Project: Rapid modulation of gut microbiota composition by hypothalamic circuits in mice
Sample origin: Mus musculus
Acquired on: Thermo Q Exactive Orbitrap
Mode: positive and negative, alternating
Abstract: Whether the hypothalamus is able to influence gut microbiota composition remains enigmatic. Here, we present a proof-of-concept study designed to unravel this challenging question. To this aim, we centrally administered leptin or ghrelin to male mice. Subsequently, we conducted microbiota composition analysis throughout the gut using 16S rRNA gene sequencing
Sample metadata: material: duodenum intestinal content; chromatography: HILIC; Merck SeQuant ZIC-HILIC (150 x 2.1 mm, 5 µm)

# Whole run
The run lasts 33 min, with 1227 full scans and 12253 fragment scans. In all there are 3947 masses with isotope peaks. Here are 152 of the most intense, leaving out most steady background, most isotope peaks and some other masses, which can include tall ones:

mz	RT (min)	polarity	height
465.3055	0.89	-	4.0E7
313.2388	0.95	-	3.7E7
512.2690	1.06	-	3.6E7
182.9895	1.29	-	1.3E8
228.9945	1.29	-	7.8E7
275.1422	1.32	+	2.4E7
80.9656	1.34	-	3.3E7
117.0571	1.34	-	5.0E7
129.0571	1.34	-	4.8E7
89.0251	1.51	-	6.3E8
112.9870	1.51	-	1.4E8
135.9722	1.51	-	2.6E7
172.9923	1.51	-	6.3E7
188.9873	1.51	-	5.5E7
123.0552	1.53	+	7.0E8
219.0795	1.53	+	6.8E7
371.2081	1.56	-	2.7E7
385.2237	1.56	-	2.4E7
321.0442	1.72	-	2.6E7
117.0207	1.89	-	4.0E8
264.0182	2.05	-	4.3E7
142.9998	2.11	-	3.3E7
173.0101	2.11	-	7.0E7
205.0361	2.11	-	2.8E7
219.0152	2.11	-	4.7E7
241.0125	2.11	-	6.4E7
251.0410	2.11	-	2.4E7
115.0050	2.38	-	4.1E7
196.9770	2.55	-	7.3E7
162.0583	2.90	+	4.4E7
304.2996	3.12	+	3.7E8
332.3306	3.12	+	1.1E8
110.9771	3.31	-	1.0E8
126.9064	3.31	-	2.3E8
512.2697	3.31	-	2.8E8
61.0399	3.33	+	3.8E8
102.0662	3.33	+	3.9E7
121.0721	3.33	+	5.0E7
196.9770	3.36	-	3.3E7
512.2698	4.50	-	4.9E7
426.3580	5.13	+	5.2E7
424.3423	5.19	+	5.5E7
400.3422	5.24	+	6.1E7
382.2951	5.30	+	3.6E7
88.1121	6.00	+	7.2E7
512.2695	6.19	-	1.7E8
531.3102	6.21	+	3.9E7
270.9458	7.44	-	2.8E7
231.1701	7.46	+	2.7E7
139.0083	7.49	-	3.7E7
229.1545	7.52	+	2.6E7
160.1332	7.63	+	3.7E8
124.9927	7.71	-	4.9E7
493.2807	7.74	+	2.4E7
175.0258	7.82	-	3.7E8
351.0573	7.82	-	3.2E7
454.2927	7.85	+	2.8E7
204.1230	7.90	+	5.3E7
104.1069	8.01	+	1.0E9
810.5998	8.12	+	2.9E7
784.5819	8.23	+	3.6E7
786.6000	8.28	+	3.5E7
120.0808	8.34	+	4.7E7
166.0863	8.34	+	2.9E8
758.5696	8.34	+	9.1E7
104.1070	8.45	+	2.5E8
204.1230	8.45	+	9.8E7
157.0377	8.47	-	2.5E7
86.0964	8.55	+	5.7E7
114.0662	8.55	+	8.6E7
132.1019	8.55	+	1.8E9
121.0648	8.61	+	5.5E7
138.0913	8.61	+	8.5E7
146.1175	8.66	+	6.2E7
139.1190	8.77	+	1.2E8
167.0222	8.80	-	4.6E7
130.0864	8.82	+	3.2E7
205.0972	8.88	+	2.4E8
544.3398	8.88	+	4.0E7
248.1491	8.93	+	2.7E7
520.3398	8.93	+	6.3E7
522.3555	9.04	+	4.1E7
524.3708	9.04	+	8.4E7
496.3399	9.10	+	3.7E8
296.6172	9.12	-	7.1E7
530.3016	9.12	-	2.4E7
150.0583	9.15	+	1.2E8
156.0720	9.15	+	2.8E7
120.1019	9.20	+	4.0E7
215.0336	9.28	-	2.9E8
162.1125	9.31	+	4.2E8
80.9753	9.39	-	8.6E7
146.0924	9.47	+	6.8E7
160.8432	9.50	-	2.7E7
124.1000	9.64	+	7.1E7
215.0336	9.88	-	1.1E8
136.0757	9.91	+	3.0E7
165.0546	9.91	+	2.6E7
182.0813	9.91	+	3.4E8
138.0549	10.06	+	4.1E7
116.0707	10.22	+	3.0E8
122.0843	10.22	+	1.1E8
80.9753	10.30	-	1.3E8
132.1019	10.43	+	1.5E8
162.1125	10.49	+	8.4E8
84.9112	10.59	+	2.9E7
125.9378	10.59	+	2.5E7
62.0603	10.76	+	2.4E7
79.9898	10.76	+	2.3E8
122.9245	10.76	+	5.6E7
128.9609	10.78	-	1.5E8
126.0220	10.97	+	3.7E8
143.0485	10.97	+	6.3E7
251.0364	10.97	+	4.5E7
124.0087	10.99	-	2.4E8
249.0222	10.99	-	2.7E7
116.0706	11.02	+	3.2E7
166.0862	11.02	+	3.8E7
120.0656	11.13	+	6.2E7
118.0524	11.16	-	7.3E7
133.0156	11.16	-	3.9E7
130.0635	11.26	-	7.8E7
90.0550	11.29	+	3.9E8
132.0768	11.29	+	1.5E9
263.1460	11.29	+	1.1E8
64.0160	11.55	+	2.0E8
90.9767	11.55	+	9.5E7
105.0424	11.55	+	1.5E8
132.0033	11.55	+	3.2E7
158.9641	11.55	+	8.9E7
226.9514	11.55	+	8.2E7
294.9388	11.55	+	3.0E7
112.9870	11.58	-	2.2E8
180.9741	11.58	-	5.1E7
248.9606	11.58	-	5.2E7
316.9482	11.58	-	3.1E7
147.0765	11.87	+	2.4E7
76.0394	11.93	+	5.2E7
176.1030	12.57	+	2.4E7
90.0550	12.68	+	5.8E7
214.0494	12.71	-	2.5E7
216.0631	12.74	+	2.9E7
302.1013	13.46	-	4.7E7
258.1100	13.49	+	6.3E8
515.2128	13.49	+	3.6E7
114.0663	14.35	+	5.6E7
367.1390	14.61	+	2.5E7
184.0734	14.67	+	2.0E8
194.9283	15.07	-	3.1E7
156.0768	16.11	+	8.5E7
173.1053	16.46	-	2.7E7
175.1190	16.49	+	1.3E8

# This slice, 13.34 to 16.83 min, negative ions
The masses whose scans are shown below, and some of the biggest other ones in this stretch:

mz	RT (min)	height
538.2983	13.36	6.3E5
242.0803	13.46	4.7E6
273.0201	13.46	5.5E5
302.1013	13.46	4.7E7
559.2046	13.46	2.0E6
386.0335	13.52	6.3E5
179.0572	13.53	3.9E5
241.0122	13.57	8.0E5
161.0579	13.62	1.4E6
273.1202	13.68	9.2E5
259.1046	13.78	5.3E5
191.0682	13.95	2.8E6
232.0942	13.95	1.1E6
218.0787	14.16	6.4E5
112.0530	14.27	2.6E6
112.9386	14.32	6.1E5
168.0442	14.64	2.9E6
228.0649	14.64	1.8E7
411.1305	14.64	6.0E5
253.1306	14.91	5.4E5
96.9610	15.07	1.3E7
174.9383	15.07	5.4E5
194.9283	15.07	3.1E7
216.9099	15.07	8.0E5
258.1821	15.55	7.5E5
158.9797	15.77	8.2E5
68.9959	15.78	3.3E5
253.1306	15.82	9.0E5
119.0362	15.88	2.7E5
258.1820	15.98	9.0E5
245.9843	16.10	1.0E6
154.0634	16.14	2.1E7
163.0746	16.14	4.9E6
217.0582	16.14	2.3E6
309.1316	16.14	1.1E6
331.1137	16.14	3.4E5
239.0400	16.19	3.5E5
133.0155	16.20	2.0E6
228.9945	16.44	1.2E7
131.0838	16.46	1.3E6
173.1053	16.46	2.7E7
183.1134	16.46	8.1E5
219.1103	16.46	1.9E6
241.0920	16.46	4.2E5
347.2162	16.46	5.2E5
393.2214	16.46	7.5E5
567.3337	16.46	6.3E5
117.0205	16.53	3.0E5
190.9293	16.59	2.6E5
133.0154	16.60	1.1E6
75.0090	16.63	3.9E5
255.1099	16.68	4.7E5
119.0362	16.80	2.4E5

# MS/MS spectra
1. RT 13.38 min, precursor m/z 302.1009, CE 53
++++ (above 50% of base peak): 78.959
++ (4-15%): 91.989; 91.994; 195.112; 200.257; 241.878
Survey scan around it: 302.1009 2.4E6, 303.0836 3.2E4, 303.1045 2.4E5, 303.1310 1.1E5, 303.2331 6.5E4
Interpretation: Composition C9H21NO8P-; not identified further. Estimated probability 1.00.
Peak assignments: 78.959: O3P-

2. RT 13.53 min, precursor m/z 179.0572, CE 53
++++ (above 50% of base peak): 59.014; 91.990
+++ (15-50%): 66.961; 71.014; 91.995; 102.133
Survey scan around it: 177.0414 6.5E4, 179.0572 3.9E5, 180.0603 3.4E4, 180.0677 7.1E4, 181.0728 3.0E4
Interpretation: Ion formula probably C6H11O6-. Estimated probability 0.54.
Peak assignments: 59.014: C2H3O2-; 71.014: C3H3O2-

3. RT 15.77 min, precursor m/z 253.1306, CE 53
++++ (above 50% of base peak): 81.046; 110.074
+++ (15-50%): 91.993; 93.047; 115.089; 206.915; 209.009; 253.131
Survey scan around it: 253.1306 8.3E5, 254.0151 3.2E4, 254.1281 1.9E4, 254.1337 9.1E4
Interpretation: Likely formula C11H18N4O3 ([M-H]-, ion C11H17N4O3-). Estimated probability 0.98.
Structure candidates for C11H18N4O3 [M-H]-, most likely first: valylhistidine, CC(C)C(N)C(=O)NC(Cc1cnc[nH]1)C(=O)O (0.48); something else (0.52)
Peak assignments: 81.046: C4H5N2-; 93.047: C5H5N2-; 253.131: precursor

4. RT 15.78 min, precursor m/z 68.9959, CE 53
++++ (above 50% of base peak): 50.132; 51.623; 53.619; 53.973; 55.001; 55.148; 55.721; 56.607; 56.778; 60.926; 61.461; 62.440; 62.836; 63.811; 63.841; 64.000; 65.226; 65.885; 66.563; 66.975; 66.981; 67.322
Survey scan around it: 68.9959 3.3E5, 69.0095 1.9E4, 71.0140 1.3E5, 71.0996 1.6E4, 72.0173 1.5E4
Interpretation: Likely inorganic or metal-containing ion. Estimated probability 0.65.

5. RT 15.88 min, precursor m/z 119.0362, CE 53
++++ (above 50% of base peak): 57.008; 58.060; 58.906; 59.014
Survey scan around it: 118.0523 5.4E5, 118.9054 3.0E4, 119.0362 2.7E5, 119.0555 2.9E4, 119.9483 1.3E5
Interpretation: Ion formula probably C5H3N4-. Much of the strong signal is not assigned to this ion.

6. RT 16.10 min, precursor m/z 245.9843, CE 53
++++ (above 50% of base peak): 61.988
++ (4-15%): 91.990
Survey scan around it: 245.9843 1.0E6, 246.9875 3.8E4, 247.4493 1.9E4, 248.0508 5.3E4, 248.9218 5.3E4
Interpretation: Tentative formulas, best first: C4H9NO7PS-, score 0.18. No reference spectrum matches.

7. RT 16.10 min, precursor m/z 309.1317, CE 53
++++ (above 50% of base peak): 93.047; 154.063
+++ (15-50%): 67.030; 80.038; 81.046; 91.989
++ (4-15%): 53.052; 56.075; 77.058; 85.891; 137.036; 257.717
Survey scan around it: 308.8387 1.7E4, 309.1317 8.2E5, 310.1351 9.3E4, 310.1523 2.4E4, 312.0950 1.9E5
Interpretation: Composition C12H17N6O4-; not identified further. Estimated probability 0.98. Class: Carboxylic acids and derivatives. This ion alone may not settle the call.
Peak assignments: 67.030: C3H3N2-; 80.038: C4H4N2-•; 81.046: C4H5N2-; 93.047: C5H5N2-; 137.036: C6H5N2O2-

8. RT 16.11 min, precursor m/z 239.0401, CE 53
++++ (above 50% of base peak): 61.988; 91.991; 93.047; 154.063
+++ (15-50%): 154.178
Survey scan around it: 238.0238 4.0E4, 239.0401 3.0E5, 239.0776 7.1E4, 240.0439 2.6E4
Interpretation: Tentative formulas, best first: C6H6F3N4O3-, score 0.25. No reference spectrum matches.

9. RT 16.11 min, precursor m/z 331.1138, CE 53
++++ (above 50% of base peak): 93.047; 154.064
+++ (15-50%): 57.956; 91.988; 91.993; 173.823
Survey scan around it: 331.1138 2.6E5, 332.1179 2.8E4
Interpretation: Ion formula probably C12H16N6NaO4-. This ion alone may not settle the call. Estimated probability 0.82.
Peak assignments: 93.047: C5H5N2-; 154.064: C9H9NNa-

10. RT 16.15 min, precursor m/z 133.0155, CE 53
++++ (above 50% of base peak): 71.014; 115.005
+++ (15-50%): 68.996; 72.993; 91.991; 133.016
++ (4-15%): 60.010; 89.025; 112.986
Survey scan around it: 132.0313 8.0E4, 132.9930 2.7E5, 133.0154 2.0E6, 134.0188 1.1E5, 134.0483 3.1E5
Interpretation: Ion formula probably C5HN4O-. This scan alone may not settle the call.

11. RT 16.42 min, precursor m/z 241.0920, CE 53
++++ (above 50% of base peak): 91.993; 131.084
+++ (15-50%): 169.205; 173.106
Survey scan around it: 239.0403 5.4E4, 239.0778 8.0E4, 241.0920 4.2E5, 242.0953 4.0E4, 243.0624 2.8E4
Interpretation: Ion formula probably C7H14N4NaO4-. This ion alone may not settle the call.

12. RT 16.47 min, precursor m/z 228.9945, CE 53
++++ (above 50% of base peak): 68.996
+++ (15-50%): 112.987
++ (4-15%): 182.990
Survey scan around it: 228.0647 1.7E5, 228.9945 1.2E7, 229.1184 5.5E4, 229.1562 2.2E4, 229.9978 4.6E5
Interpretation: Ion formula probably C4H3F6O4-. Estimated probability 0.84.
Peak assignments: 68.996: CF3-; 182.990: C3HF6O2-

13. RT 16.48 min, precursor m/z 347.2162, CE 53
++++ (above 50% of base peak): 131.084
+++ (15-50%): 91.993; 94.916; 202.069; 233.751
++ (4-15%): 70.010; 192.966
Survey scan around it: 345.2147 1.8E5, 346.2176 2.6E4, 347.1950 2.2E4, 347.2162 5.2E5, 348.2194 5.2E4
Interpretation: Ion formula probably C12H27N8O4-. This ion alone may not settle the call. Much of the strong signal is not assigned to this ion.

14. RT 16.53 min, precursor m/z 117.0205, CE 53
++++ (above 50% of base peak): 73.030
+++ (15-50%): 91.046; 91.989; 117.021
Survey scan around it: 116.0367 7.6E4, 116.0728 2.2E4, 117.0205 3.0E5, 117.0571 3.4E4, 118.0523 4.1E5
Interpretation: Ion formula probably C5HN4-. This ion alone may not settle the call.

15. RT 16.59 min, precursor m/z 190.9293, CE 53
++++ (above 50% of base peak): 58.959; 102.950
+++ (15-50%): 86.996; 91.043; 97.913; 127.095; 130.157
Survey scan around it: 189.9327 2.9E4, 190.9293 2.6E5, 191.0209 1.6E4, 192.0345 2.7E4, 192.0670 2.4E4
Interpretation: Likely inorganic or metal-containing ion. This scan alone may not settle the call. Estimated probability 0.78.

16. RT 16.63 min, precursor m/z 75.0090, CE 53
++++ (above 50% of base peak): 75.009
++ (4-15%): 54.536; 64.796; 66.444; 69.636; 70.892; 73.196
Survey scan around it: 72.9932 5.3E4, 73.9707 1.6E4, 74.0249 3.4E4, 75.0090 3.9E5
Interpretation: Composition C2H3O3-; not identified further. This scan alone may not settle the call.

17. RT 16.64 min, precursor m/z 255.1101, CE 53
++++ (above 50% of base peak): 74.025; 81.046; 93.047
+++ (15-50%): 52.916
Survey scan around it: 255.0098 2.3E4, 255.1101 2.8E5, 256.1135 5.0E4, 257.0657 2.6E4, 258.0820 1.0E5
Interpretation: Ion formula probably C10H15N4O4-. Estimated probability 0.88. Class: Carboxylic acids and derivatives.
Structure candidates for C10H16N4O4 [M-H]-, most likely first: Thr-His, CC(O)C(N)C(=O)NC(Cc1cnc[nH]1)C(=O)O (0.12); Histidylthreonine, CC(O)C(NC(=O)C(N)Cc1c[nH]cn1)C(=O)O (0.07); something else (0.81)
Peak assignments: 74.025: C2H4NO2-; 81.046: C4H5N2-; 93.047: C5H5N2-

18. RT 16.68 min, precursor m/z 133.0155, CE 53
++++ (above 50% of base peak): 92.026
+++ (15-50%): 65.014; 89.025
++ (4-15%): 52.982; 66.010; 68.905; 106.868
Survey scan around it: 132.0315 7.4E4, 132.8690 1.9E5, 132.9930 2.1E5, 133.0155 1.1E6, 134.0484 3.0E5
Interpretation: Ion formula probably C5HN4O-. Much of the strong signal is not assigned to this ion.

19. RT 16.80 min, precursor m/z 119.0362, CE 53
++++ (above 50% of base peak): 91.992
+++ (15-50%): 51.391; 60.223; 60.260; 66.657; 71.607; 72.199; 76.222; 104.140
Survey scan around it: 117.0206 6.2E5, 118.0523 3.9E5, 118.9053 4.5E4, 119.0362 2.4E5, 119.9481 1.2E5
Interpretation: Ion formula probably C5H3N4-. This scan alone may not settle the call. Much of the strong signal is not assigned to this ion.

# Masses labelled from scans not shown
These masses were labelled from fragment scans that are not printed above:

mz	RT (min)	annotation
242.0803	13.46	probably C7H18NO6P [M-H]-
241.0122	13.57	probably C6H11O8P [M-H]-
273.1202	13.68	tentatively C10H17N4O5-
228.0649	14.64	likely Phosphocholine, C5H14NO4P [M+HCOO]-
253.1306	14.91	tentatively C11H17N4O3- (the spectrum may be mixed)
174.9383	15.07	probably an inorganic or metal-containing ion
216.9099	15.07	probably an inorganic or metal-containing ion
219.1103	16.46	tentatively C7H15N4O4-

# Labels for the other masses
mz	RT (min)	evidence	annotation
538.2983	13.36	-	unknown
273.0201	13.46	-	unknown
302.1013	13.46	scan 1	C9H21NO8P-
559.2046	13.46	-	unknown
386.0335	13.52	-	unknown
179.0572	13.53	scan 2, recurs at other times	tentatively C6H11O6- (perhaps background, or a peak's tail)
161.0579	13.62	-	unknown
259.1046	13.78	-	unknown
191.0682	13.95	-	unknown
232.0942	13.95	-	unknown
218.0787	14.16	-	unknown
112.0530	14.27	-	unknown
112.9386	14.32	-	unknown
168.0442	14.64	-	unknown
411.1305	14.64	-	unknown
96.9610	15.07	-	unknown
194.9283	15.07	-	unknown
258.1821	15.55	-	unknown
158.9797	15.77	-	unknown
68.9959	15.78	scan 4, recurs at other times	probably an inorganic or metal-containing ion (perhaps background, or a peak's tail)
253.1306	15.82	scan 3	probably C11H18N4O3 [M-H]-
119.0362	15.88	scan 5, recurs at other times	tentatively C5H3N4- (the spectrum may be mixed) (perhaps background, or a peak's tail)
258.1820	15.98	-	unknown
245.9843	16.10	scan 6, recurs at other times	unknown (perhaps background, or a peak's tail)
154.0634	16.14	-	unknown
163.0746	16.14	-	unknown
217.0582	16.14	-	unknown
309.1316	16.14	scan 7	probably C12H17N6O4-
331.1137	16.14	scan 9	tentatively C12H16N6NaO4-
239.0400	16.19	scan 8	unknown
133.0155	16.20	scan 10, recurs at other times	tentatively C5HN4O- (perhaps background, or a peak's tail)
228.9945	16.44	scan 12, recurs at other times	tentatively C4H3F6O4- (perhaps background, or a peak's tail)
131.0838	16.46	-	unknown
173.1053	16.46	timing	probably [M-H]- of the molecule that gives 219.1103 (tentatively C6H14N4O2)
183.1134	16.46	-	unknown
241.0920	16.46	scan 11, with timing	probably [M-H+HCOONa]- of the molecule that gives 219.1103 (tentatively C6H14N4O2)
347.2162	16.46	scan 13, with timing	probably [2M-H]- of the molecule that gives 219.1103 (tentatively C6H14N4O2)
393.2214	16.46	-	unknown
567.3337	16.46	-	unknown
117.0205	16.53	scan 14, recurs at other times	tentatively C5HN4- (perhaps background, or a peak's tail)
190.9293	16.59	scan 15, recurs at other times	probably an inorganic or metal-containing ion (perhaps background, or a peak's tail)
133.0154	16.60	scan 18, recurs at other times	tentatively C5HN4O- (the spectrum may be mixed) (perhaps background, or a peak's tail)
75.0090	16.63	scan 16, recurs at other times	probably C2H3O3- (perhaps background, or a peak's tail)
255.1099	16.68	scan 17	tentatively C10H15N4O4-
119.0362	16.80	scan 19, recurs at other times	tentatively C5H3N4- (the spectrum may be mixed) (perhaps background, or a peak's tail)

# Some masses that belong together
- At 16.46 min, 4 masses probably come from one molecule, C6H14N4O2: 219.1103 [M+HCOO]-, 173.1053 [M-H]-, 241.0920 [M-H+HCOONa]- and 347.2162 [2M-H]-.